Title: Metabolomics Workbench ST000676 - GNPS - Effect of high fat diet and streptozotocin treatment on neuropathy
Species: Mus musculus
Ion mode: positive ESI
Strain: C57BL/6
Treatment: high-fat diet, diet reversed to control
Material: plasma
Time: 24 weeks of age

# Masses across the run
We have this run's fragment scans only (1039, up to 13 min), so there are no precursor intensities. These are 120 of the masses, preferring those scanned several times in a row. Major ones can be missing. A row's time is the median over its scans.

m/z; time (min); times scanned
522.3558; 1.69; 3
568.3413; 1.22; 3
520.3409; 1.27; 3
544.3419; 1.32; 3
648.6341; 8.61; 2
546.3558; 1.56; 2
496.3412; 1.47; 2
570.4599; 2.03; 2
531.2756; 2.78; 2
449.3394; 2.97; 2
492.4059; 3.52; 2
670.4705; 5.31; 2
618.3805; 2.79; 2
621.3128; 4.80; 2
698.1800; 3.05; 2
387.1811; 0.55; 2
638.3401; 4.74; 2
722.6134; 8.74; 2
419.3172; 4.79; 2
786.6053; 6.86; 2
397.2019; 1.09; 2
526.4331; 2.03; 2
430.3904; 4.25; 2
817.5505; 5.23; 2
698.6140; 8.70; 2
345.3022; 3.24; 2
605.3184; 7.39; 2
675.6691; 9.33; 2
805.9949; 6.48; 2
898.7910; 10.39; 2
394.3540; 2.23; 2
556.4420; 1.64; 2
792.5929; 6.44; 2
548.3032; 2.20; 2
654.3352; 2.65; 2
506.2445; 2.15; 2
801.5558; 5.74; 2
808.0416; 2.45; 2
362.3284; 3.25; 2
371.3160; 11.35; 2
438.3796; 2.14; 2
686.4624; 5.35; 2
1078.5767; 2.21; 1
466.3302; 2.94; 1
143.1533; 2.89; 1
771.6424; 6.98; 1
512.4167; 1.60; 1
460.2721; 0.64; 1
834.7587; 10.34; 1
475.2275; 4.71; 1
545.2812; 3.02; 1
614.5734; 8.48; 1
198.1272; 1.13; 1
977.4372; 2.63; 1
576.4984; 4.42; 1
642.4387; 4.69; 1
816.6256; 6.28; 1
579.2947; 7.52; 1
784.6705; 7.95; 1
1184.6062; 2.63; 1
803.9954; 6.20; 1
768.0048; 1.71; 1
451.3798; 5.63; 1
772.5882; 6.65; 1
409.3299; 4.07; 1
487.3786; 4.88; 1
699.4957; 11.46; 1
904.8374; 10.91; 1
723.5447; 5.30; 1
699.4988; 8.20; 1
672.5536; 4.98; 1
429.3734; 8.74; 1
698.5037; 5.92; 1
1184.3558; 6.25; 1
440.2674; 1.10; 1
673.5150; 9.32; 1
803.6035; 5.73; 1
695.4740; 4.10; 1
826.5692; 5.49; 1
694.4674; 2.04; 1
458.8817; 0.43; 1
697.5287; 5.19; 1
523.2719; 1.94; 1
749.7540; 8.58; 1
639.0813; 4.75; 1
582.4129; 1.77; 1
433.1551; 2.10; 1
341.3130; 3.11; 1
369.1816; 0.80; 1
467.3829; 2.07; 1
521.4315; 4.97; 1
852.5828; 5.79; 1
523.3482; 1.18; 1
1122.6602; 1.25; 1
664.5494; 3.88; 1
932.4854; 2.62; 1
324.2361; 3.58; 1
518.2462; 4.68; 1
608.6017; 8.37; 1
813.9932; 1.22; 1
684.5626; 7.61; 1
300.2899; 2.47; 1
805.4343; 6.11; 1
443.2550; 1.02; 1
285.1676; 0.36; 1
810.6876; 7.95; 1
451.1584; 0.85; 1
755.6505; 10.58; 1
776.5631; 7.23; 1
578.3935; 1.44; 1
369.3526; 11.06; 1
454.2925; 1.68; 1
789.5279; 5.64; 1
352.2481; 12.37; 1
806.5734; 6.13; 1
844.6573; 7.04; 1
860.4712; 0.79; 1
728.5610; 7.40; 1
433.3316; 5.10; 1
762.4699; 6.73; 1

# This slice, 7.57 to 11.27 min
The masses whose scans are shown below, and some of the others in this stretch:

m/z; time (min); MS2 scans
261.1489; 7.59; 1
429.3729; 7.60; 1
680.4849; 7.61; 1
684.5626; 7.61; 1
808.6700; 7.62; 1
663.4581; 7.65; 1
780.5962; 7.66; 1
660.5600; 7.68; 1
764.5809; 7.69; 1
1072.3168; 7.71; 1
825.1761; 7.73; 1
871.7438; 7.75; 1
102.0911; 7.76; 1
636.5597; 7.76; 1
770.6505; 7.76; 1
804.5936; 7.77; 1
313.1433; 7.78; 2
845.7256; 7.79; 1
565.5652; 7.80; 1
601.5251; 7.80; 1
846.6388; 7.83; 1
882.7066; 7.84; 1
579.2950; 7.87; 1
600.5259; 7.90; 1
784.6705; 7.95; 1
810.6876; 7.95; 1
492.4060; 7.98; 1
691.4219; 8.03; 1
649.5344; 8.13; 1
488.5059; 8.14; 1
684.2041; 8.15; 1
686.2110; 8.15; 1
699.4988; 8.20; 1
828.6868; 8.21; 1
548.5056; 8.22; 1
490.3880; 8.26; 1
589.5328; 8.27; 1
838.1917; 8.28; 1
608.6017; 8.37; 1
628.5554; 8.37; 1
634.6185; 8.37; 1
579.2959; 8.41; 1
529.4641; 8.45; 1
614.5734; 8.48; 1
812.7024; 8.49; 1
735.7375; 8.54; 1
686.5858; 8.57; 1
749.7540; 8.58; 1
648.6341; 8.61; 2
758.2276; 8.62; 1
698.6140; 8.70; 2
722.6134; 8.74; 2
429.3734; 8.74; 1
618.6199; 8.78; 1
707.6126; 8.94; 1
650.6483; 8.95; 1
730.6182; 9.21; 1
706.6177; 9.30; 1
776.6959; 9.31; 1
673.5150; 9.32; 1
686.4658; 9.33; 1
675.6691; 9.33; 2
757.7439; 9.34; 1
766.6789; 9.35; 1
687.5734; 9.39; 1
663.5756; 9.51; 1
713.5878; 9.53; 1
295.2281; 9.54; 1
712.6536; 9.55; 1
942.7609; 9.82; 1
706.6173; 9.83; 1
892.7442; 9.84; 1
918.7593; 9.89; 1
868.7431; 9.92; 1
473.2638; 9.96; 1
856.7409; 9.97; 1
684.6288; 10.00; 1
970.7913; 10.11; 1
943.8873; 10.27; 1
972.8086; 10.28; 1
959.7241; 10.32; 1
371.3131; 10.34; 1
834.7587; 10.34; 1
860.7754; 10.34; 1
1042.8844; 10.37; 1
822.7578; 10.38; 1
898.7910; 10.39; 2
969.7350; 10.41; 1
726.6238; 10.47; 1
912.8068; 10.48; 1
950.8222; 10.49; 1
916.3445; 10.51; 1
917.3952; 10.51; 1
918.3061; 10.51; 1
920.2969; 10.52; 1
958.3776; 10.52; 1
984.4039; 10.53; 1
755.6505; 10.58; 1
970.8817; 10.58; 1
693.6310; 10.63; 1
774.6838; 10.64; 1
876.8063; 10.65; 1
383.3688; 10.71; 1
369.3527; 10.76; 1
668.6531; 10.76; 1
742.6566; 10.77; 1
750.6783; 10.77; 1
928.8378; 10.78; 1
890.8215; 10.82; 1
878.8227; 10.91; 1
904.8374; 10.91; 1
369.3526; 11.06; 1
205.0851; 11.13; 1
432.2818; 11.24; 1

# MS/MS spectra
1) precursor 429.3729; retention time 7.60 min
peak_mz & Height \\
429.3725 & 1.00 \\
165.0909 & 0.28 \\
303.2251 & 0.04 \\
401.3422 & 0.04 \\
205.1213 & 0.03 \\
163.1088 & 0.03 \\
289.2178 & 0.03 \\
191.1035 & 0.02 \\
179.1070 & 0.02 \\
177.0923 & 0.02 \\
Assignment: Best ion formula, uncertain: C29H49O2+. Estimated probability 0.90.
Peak assignments: m/z 429.3725 C29H49O2+ (precursor) | m/z 401.3422 C27H45O2+ (loss of C2H4) | m/z 289.2178 C19H29O2+ | m/z 205.1213 C13H17O2+ | m/z 179.1070 C11H15O2+ | m/z 165.0909 C10H13O2+

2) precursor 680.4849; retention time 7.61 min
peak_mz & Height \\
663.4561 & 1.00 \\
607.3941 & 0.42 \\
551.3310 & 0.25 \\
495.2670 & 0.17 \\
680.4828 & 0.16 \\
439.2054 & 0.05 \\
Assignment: Tentatively Tris(2,4-di-tert-butylphenyl)phosphate, CC(C)(C)c1ccc(OP(=O)(Oc2ccc(C(C)(C)C)cc2C(C)(C)C)Oc2ccc(C(C)(C)C)cc2C(C)(C)C)c(C(C)(C)C)c1 (C42H63O4P, [M+NH4]+). Estimated probability 0.61.
Structure candidates for C42H63O4P [M+NH4]+, most likely first: Tris(2,4-di-tert-butylphenyl)phosphate, CC(C)(C)c1ccc(OP(=O)(Oc2ccc(C(C)(C)C)cc2C(C)(C)C)Oc2ccc(C(C)(C)C)cc2C(C)(C)C)c(C(C)(C)C)c1, p=0.61 | tris(3,5-ditert-butylphenyl) phosphate, CC(C)(C)c1cc(OP(=O)(Oc2cc(C(C)(C)C)cc(C(C)(C)C)c2)Oc2cc(C(C)(C)C)cc(C(C)(C)C)c2)cc(C(C)(C)C)c1, p=0.04 | something else, p=0.35
Peak assignments: m/z 680.4828 C42H67NO4P+ (precursor) | m/z 663.4561 C42H64O4P+ (loss of NH3) | m/z 607.3941 C38H56O4P+ (loss of C4H11N) | m/z 551.3310 C34H48O4P+ | m/z 495.2670 C30H40O4P+ | m/z 439.2054 C26H32O4P+

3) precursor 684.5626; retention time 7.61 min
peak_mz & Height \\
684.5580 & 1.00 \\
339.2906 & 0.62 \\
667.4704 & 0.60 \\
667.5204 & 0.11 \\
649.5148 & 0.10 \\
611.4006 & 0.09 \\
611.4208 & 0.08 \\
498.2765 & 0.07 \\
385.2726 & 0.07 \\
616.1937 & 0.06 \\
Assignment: The ion is C43H74NO5+.

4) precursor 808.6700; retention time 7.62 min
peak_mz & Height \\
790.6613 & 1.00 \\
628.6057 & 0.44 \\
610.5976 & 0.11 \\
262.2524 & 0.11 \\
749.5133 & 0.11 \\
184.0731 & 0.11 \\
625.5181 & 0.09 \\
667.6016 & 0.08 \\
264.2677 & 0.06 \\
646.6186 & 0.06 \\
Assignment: The ion is C48H90NO8+. A better scan would help confirm this.

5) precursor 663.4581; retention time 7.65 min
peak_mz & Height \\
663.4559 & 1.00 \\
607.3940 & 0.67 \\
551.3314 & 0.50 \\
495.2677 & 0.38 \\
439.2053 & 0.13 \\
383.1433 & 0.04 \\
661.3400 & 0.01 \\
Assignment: Appears at about the same time as scan 2, and together they fit one molecule, C42H63O4P, as [M+NH4]+ there and [M+H]+ here. Putatively Tris(2,4-di-tert-butylphenyl)phosphate (C42H63O4P, [M+H]+): CC(C)(C)c1ccc(OP(=O)(Oc2ccc(C(C)(C)C)cc2C(C)(C)C)Oc2ccc(C(C)(C)C)cc2C(C)(C)C)c(C(C)(C)C)c1.
Peak assignments: m/z 663.4559 C42H64O4P+ (precursor) | m/z 607.3940 C38H56O4P+ (loss of C4H8) | m/z 551.3314 C34H48O4P+ | m/z 495.2677 C30H40O4P+ | m/z 439.2053 C26H32O4P+

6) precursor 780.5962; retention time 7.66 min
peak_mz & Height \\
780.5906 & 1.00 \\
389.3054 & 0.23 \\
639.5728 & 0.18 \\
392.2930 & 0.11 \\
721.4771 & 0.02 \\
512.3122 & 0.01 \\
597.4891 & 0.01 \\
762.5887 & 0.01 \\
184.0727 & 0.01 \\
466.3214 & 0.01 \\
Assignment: Tentatively the lipid PE O-40:5 (C45H82NO7P, [M+H]+). Estimated probability 0.52.
Peak assignments: m/z 780.5906 C45H83NO7P+ (precursor) | m/z 639.5728 C43H75O3+ | m/z 512.3122 C27H47NO6P+ | m/z 389.3054 C25H41O3+

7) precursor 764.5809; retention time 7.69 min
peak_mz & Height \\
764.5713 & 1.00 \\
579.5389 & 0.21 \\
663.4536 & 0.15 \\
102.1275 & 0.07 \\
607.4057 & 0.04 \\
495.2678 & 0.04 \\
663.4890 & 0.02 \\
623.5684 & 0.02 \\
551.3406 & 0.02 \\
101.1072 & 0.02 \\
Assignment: Low-mass fragments fit 102.1275 C6H16N+, 101.1072 C5H13N2+.

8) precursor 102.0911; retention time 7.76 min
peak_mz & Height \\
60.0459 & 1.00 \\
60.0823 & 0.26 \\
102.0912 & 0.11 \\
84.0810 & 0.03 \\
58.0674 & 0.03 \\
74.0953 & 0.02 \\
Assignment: Best ion formula, uncertain: C5H12NO+.

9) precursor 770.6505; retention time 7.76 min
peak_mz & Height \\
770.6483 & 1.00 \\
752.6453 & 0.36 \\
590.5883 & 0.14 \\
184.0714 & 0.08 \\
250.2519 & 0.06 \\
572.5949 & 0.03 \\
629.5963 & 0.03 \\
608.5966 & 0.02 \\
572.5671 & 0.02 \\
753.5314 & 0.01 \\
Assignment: Best ion formula, uncertain: C45H88NO8+.

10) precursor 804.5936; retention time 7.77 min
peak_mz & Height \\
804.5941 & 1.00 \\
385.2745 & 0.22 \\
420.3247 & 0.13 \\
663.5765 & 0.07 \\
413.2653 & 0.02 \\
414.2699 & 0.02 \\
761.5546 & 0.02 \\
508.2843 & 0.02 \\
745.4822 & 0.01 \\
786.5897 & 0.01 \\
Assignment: Likely the lipid PE O-42:7 (C47H82NO7P, [M+H]+). Estimated probability 0.73.
Peak assignments: m/z 804.5941 C47H83NO7P+ (precursor) | m/z 508.2843 C27H43NO6P+ | m/z 385.2745 C25H37O3+

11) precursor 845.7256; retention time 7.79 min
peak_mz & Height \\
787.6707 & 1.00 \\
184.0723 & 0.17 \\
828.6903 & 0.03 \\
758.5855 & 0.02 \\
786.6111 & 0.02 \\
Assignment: Likely the lipid HexCer 42:1;O3 (C48H93NO9, [M+NH4]+). A better scan would help confirm this. Estimated probability 0.84.
Peak assignments: m/z 787.6707 C45H91N2O8+ (loss of C3H6O)

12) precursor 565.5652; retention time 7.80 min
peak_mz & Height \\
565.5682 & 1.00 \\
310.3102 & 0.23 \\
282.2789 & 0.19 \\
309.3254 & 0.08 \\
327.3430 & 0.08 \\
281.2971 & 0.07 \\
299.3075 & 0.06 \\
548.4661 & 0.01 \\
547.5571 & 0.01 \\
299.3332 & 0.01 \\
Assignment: [M+H]+ of C36H72N2O2; probably N-[2-(hexadecanoylamino)ethyl]octadecanamide, CCCCCCCCCCCCCCCCCC(=O)NCCNC(=O)CCCCCCCCCCCCCCC or a near isomer. Estimated probability 0.73.
Peak assignments: m/z 565.5682 C36H73N2O2+ (precursor) | m/z 310.3102 C20H40NO+ | m/z 309.3254 C20H41N2+ | m/z 282.2789 C18H36NO+

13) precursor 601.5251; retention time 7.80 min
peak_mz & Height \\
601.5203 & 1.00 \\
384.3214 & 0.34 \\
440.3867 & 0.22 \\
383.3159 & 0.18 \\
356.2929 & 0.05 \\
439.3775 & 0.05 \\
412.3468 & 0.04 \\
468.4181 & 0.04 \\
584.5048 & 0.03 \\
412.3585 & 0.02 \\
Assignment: Best ion formula, uncertain: C35H70NO6+.

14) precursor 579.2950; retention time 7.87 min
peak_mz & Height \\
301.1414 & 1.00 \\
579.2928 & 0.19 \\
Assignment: The ion is C32H44NaO8+. A better scan would help confirm this. Estimated probability 0.97.

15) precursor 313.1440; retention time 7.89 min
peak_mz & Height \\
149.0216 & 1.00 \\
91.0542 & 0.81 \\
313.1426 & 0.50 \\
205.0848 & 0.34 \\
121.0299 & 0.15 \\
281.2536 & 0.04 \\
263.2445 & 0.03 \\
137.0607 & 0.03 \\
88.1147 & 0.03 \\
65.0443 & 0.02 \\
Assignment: The ion is C19H21O4+. A better scan would help confirm this. Estimated probability 0.97.
Peak assignments: m/z 313.1426 C19H21O4+ (precursor) | m/z 205.0848 C12H13O3+ | m/z 91.0542 C7H7+

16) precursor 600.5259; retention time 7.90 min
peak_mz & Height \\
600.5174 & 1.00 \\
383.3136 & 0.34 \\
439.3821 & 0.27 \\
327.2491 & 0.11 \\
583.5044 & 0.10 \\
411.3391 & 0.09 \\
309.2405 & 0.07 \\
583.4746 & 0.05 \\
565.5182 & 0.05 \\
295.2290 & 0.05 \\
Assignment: The ion is C35H70NO6+. A better scan would help confirm this.

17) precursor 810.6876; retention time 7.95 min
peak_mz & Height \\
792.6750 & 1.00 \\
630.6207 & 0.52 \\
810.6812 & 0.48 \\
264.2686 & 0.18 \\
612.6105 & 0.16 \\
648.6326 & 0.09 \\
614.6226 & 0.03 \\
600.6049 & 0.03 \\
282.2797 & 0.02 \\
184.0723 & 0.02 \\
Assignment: Tentatively the lipid HexCer 42:2;O2 (C48H91NO8, [M+H]+). Estimated probability 0.55.
Peak assignments: m/z 810.6812 C48H92NO8+ (precursor) | m/z 792.6750 C48H90NO7+ (loss of H2O) | m/z 648.6326 C42H82NO3+ | m/z 630.6207 C42H80NO2+ | m/z 612.6105 C42H78NO+ | m/z 264.2686 C18H34N+

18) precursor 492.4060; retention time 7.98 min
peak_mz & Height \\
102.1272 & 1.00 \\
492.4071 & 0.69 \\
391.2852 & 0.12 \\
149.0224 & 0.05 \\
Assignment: Best ion formula, uncertain: C30H54NO4+. Estimated probability 0.81.
Peak assignments: m/z 492.4071 C30H54NO4+ (precursor) | m/z 391.2852 C24H39O4+ | m/z 149.0224 C8H5O3+

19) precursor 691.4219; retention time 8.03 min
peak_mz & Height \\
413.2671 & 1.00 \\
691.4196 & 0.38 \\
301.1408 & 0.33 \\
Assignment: Best ion formula, uncertain: C40H60NaO8+. A better scan would help confirm this. Estimated probability 0.86.

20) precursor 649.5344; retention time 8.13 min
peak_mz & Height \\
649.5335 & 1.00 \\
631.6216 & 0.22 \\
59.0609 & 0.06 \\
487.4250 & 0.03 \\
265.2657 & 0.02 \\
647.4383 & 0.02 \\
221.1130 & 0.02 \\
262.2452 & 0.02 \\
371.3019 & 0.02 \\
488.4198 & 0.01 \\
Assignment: The ion is C42H74KO2+. This ion alone may not settle the call.

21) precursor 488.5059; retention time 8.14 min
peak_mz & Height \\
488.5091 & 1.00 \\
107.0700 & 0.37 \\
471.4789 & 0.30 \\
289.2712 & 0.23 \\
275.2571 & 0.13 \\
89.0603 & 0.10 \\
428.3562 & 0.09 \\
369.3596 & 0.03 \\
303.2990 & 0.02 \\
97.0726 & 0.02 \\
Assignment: Low-mass fragments fit 107.0700 C4H11O3+, 89.0603 C4H9O2+. Often a marker: 89.0603 (polyethylene glycol unit); isomers are possible.

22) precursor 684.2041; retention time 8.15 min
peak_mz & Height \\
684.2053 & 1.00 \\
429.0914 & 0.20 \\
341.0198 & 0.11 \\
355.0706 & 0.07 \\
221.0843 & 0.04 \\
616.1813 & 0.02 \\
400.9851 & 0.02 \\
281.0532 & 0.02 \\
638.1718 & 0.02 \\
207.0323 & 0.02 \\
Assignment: Reads as siloxane background ion. Estimated probability 0.95.

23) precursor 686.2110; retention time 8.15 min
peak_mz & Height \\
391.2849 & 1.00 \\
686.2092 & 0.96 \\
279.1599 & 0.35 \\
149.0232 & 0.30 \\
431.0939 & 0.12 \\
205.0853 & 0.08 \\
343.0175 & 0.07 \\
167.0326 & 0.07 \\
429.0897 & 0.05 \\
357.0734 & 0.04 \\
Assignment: Formula candidates: C30H40NO15S+, score 0.10.

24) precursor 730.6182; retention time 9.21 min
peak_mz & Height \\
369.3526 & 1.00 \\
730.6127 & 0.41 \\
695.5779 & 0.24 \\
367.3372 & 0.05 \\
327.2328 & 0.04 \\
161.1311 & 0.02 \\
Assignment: Likely the lipid CE 22:6;O (C49H76O3, [M+NH4]+). Estimated probability 0.85.
Peak assignments: m/z 730.6127 C49H80NO3+ (precursor) | m/z 695.5779 C49H75O2+ (loss of H2O + NH3) | m/z 369.3526 C27H45+ | m/z 367.3372 C27H43+ | m/z 327.2328 C22H31O2+

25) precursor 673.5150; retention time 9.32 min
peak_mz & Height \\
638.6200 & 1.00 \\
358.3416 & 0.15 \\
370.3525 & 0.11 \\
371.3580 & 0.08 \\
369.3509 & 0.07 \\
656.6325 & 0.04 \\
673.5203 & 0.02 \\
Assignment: Reads as inorganic or metal-containing ion. Estimated probability 0.80.

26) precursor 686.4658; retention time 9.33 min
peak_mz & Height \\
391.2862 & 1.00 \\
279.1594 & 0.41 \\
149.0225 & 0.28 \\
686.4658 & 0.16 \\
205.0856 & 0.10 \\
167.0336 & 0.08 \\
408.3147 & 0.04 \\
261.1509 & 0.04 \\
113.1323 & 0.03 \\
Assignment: Best ion formula, uncertain: C40H64NO8+. This ion alone may not settle the call. Estimated probability 0.73.
Peak assignments: m/z 686.4658 C40H64NO8+ (precursor) | m/z 279.1594 C16H23O4+ | m/z 205.0856 C12H13O3+ | m/z 167.0336 C8H7O4+ | m/z 149.0225 C8H5O3+

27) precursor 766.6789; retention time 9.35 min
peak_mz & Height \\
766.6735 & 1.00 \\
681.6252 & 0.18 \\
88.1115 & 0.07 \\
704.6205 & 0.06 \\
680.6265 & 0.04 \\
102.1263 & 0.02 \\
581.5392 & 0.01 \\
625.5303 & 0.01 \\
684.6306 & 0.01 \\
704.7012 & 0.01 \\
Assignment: Low-mass fragments fit 102.1263 C6H16N+, 88.1115 C5H14N+.

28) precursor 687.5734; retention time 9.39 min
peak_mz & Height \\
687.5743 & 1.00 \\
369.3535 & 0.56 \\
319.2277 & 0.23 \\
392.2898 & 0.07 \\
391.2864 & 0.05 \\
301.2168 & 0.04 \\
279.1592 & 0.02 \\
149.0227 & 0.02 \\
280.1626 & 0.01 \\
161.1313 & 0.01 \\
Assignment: C47H75O3+; most likely C47H74O3 as [M+H]+. No structure assigned. A better scan would help confirm this. Estimated probability 0.83.
Peak assignments: m/z 687.5743 C47H75O3+ (precursor) | m/z 369.3535 C27H45+ | m/z 319.2277 C20H31O3+ | m/z 301.2168 C20H29O2+

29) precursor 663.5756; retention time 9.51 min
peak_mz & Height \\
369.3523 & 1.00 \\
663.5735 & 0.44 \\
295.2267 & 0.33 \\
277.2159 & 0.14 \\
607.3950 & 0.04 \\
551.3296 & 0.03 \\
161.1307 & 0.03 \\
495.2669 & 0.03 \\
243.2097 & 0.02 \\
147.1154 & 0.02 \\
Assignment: C45H75O3+; most likely C45H74O3 as [M+H]+. No structure assigned. Estimated probability 1.00.
Structure candidates for C45H74O3 [M+H]+, most likely first: CCCCCc1oc(CCCCCCC(=O)OC2CCC3(C)C(=CCC4C3CCC3(C)C(C(C)CCCC(C)C)CCC43)C2)c(C)c1C, p=0.14 | something else, p=0.86
Peak assignments: m/z 663.5735 C45H75O3+ (precursor) | m/z 369.3523 C27H45+ | m/z 295.2267 C18H31O3+ | m/z 277.2159 C18H29O2+

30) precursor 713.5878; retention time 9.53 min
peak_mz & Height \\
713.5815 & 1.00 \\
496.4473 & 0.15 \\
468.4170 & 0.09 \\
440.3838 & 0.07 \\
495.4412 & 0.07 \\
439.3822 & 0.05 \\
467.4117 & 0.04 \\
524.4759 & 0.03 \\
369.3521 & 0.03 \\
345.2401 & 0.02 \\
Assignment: Best ion formula, uncertain: C47H78NaO3+. This ion alone may not settle the call.

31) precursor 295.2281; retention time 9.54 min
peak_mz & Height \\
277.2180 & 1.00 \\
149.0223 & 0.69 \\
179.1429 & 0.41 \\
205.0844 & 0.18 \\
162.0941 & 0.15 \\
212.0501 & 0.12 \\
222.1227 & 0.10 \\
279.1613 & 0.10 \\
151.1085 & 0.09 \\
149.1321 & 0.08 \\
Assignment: Low-mass fragments fit 149.1321 C11H17+.

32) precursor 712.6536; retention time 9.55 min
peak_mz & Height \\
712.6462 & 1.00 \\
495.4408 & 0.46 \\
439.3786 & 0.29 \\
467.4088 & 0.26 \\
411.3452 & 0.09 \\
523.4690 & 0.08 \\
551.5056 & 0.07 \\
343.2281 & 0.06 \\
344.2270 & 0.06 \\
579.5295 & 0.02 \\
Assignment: Best ion formula, uncertain: C43H86NO6+.
Peak assignments: m/z 712.6462 C43H86NO6+ (precursor) | m/z 579.5295 C37H71O4+ | m/z 551.5056 C35H67O4+ | m/z 523.4690 C33H63O4+ | m/z 495.4408 C31H59O4+ | m/z 467.4088 C29H55O4+ | m/z 439.3786 C27H51O4+ | m/z 411.3452 C25H47O4+

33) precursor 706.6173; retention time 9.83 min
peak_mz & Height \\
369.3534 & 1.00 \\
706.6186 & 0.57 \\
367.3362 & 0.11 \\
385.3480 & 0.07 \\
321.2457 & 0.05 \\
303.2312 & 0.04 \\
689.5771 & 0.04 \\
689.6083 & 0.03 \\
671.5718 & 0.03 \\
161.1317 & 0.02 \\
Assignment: Formula candidates: C47H80NO3+, score 0.52. Under C47H80NO3+: fragment formulas: 385.3480 C27H45O+, 369.3534 C27H45+, 367.3362 C27H43+, 303.2312 C20H31O2+.

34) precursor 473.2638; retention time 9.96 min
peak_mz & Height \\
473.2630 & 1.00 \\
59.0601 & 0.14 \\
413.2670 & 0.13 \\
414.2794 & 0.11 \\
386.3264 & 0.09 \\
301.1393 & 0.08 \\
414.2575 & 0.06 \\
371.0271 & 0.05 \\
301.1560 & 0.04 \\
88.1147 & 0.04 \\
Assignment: Low-mass fragments fit 59.0601 C2H7N2+.

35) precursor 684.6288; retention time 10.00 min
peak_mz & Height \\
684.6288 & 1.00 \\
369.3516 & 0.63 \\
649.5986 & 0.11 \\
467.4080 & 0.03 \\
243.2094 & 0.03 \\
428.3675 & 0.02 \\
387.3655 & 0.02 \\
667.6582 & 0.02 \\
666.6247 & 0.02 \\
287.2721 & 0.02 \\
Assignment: C45H82NO3+; most likely C45H78O3 as [M+NH4]+. No structure assigned. Estimated probability 0.89.
Peak assignments: m/z 684.6288 C45H82NO3+ (precursor) | m/z 369.3516 C27H45+ | m/z 243.2094 C18H27+

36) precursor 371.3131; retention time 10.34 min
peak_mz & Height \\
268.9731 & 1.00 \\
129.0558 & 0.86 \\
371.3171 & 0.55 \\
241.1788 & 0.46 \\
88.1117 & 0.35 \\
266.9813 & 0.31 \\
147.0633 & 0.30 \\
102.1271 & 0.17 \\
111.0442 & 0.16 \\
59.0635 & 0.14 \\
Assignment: Low-mass fragments fit 102.1271 C6H16N+, 88.1117 C5H14N+.

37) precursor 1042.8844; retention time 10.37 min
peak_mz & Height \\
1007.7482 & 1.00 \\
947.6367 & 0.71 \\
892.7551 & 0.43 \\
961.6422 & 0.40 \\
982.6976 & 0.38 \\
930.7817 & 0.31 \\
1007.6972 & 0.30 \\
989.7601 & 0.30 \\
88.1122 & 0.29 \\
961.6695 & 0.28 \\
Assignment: Best ion formula, uncertain: C68H116NO6+.

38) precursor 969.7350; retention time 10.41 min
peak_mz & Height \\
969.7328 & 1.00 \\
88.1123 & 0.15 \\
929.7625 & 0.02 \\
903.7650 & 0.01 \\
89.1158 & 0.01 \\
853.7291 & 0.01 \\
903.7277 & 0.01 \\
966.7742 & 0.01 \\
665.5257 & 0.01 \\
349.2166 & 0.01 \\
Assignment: Best ion formula, uncertain: C61H102KO6+. This ion alone may not settle the call.

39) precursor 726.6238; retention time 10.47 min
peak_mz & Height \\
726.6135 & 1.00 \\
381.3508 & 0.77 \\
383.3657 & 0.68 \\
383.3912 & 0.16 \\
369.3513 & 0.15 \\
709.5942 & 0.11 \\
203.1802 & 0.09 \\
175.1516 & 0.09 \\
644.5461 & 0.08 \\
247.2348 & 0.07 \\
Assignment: [M+NH4]+ of C50H76O2; probably SE 28:2/22:6, CCC=CCC=CCC=CCC=CCC=CCC=CCCC(=O)OC1CCC2(C)C(=CCC3C2CCC2(C)C(C(C)C=CC(C)C(C)C)CCC32)C1 or a near isomer. Estimated probability 0.73.
Peak assignments: m/z 726.6135 C50H80NO2+ (precursor) | m/z 709.5942 C50H77O2+ (loss of NH3) | m/z 383.3657 C28H47+ | m/z 381.3508 C28H45+ | m/z 369.3513 C27H45+ | m/z 203.1802 C15H23+

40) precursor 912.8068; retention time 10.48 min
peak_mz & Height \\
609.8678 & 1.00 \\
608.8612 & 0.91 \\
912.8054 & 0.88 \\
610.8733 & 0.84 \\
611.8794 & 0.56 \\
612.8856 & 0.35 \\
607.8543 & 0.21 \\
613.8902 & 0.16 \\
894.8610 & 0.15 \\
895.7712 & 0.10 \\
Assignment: Best ion formula, uncertain: C58H106NO6+. Much of the strong signal is not assigned to this ion.

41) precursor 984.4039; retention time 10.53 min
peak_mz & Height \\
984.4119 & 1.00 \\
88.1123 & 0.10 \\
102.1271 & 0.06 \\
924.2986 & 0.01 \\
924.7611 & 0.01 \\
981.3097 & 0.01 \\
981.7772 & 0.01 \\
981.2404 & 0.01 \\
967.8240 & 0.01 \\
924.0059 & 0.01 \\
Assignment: Low-mass fragments fit 102.1271 C6H16N+, 88.1123 C5H14N+.

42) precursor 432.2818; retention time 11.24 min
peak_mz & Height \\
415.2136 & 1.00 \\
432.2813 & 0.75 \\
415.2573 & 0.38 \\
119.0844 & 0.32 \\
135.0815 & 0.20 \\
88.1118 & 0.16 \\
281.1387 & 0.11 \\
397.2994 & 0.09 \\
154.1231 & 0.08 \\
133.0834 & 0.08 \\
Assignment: Best ion formula, uncertain: C18H42NO10+. The call may need more than this one scan.

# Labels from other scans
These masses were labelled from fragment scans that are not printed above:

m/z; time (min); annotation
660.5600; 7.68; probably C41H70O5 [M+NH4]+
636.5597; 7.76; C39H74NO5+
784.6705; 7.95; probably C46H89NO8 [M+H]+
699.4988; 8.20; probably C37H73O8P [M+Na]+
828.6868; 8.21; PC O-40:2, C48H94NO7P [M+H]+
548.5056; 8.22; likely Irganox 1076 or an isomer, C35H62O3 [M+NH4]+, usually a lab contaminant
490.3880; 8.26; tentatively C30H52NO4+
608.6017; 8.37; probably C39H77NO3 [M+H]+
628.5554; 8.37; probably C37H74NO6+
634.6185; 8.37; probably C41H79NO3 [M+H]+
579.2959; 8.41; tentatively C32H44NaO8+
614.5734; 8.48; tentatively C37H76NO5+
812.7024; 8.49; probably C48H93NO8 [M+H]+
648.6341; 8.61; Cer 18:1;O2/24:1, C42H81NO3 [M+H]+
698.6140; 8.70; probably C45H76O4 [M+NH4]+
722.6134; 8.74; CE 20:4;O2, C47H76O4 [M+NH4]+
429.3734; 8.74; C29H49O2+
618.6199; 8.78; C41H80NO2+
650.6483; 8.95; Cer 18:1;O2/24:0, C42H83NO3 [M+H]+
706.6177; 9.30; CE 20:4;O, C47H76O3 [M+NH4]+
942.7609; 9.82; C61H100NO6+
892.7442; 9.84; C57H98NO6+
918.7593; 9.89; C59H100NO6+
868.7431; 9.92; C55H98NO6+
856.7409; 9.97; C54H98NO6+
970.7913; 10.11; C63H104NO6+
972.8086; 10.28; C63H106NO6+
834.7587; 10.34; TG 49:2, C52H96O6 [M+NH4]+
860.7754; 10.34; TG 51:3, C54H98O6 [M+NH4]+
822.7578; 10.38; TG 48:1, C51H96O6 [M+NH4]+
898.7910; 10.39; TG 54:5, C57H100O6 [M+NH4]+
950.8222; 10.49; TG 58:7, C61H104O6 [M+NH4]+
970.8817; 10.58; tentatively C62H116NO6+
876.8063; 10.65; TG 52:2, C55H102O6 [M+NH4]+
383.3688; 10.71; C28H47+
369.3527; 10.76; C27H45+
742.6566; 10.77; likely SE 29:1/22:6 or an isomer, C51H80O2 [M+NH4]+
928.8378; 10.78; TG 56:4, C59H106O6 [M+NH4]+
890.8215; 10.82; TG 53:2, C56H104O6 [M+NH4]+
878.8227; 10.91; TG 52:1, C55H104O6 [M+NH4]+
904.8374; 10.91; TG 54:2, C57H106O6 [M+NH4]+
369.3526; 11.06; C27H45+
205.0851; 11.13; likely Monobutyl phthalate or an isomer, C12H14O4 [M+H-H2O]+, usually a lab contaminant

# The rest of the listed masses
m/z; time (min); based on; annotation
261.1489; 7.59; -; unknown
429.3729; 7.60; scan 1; tentatively C29H49O2+
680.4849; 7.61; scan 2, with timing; probably [M+NH4]+ of the molecule that gives 663.4581 (putatively Tris(2,4-di-tert-butylphenyl)phosphate), usually a lab contaminant
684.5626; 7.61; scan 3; probably C43H74NO5+
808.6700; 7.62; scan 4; probably C48H90NO8+
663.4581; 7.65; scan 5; putatively Tris(2,4-di-tert-butylphenyl)phosphate, C42H63O4P [M+H]+, usually a lab contaminant
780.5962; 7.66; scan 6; tentatively PE O-40:5, C45H82NO7P [M+H]+
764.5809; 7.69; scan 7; unknown
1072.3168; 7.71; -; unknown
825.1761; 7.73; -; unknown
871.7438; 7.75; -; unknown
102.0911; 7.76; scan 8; tentatively C5H12NO+
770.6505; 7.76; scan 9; tentatively C45H88NO8+
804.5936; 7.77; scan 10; likely PE O-42:7, C47H82NO7P [M+H]+
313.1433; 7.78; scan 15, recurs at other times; probably C19H21O4+ (perhaps background, or a peak's tail)
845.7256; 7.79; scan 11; likely HexCer 42:1;O3, C48H93NO9 [M+NH4]+
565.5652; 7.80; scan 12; likely N-[2-(hexadecanoylamino)ethyl]octadecanamide or an isomer, C36H72N2O2 [M+H]+, usually a lab contaminant
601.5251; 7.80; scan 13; perhaps an isotope peak of C35H70NO6+
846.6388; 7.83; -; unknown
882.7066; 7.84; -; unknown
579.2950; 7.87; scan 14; probably C32H44NaO8+
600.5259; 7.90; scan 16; probably C35H70NO6+
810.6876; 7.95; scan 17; tentatively HexCer 42:2;O2, C48H91NO8 [M+H]+
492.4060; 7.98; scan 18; tentatively C30H54NO4+
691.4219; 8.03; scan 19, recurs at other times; tentatively C40H60NaO8+ (perhaps background, or a peak's tail)
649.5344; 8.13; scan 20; probably C42H74KO2+
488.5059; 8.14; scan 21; unknown
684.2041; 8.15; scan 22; probably a siloxane background ion
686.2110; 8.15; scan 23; unknown
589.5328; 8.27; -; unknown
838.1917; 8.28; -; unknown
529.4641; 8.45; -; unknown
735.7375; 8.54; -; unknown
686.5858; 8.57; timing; probably [M+K]+ of the molecule that gives 648.6341 (Cer 18:1;O2/24:1)
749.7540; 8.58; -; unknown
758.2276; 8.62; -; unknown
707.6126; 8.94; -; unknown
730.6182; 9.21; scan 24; likely CE 22:6;O, C49H76O3 [M+NH4]+
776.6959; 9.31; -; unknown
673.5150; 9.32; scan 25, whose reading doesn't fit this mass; unknown
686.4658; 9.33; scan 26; tentatively C40H64NO8+
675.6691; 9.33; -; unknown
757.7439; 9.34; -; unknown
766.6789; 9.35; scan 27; unknown
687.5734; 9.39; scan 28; probably C47H74O3 [M+H]+
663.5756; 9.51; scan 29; probably C45H74O3 [M+H]+
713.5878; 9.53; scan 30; tentatively C47H78NaO3+
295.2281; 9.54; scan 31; unknown
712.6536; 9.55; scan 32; tentatively C43H86NO6+
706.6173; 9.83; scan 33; unknown
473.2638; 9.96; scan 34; unknown
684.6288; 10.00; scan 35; probably C45H78O3 [M+NH4]+
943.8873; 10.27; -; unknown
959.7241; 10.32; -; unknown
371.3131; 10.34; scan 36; unknown
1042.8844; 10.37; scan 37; tentatively C68H116NO6+
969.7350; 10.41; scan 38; tentatively C61H102KO6+
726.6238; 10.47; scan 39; likely SE 28:2/22:6 or an isomer, C50H76O2 [M+NH4]+
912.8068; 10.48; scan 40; tentatively C58H106NO6+ (the spectrum may be mixed)
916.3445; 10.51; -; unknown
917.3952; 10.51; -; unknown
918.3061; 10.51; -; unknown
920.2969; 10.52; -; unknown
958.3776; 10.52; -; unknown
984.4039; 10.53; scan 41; unknown
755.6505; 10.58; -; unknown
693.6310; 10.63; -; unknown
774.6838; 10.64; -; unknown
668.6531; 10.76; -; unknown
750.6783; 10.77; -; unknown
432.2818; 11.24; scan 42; tentatively C18H42NO10+

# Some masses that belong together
- At 7.65 min, 2 masses probably come from one molecule, putatively Tris(2,4-di-tert-butylphenyl)phosphate (C42H63O4P), usually a lab contaminant: 663.4581 [M+H]+ and 680.4849 [M+NH4]+.
- At 8.61 min, 2 masses probably come from one molecule, Cer 18:1;O2/24:1 (C42H81NO3): 648.6341 [M+H]+ and 686.5858 [M+K]+.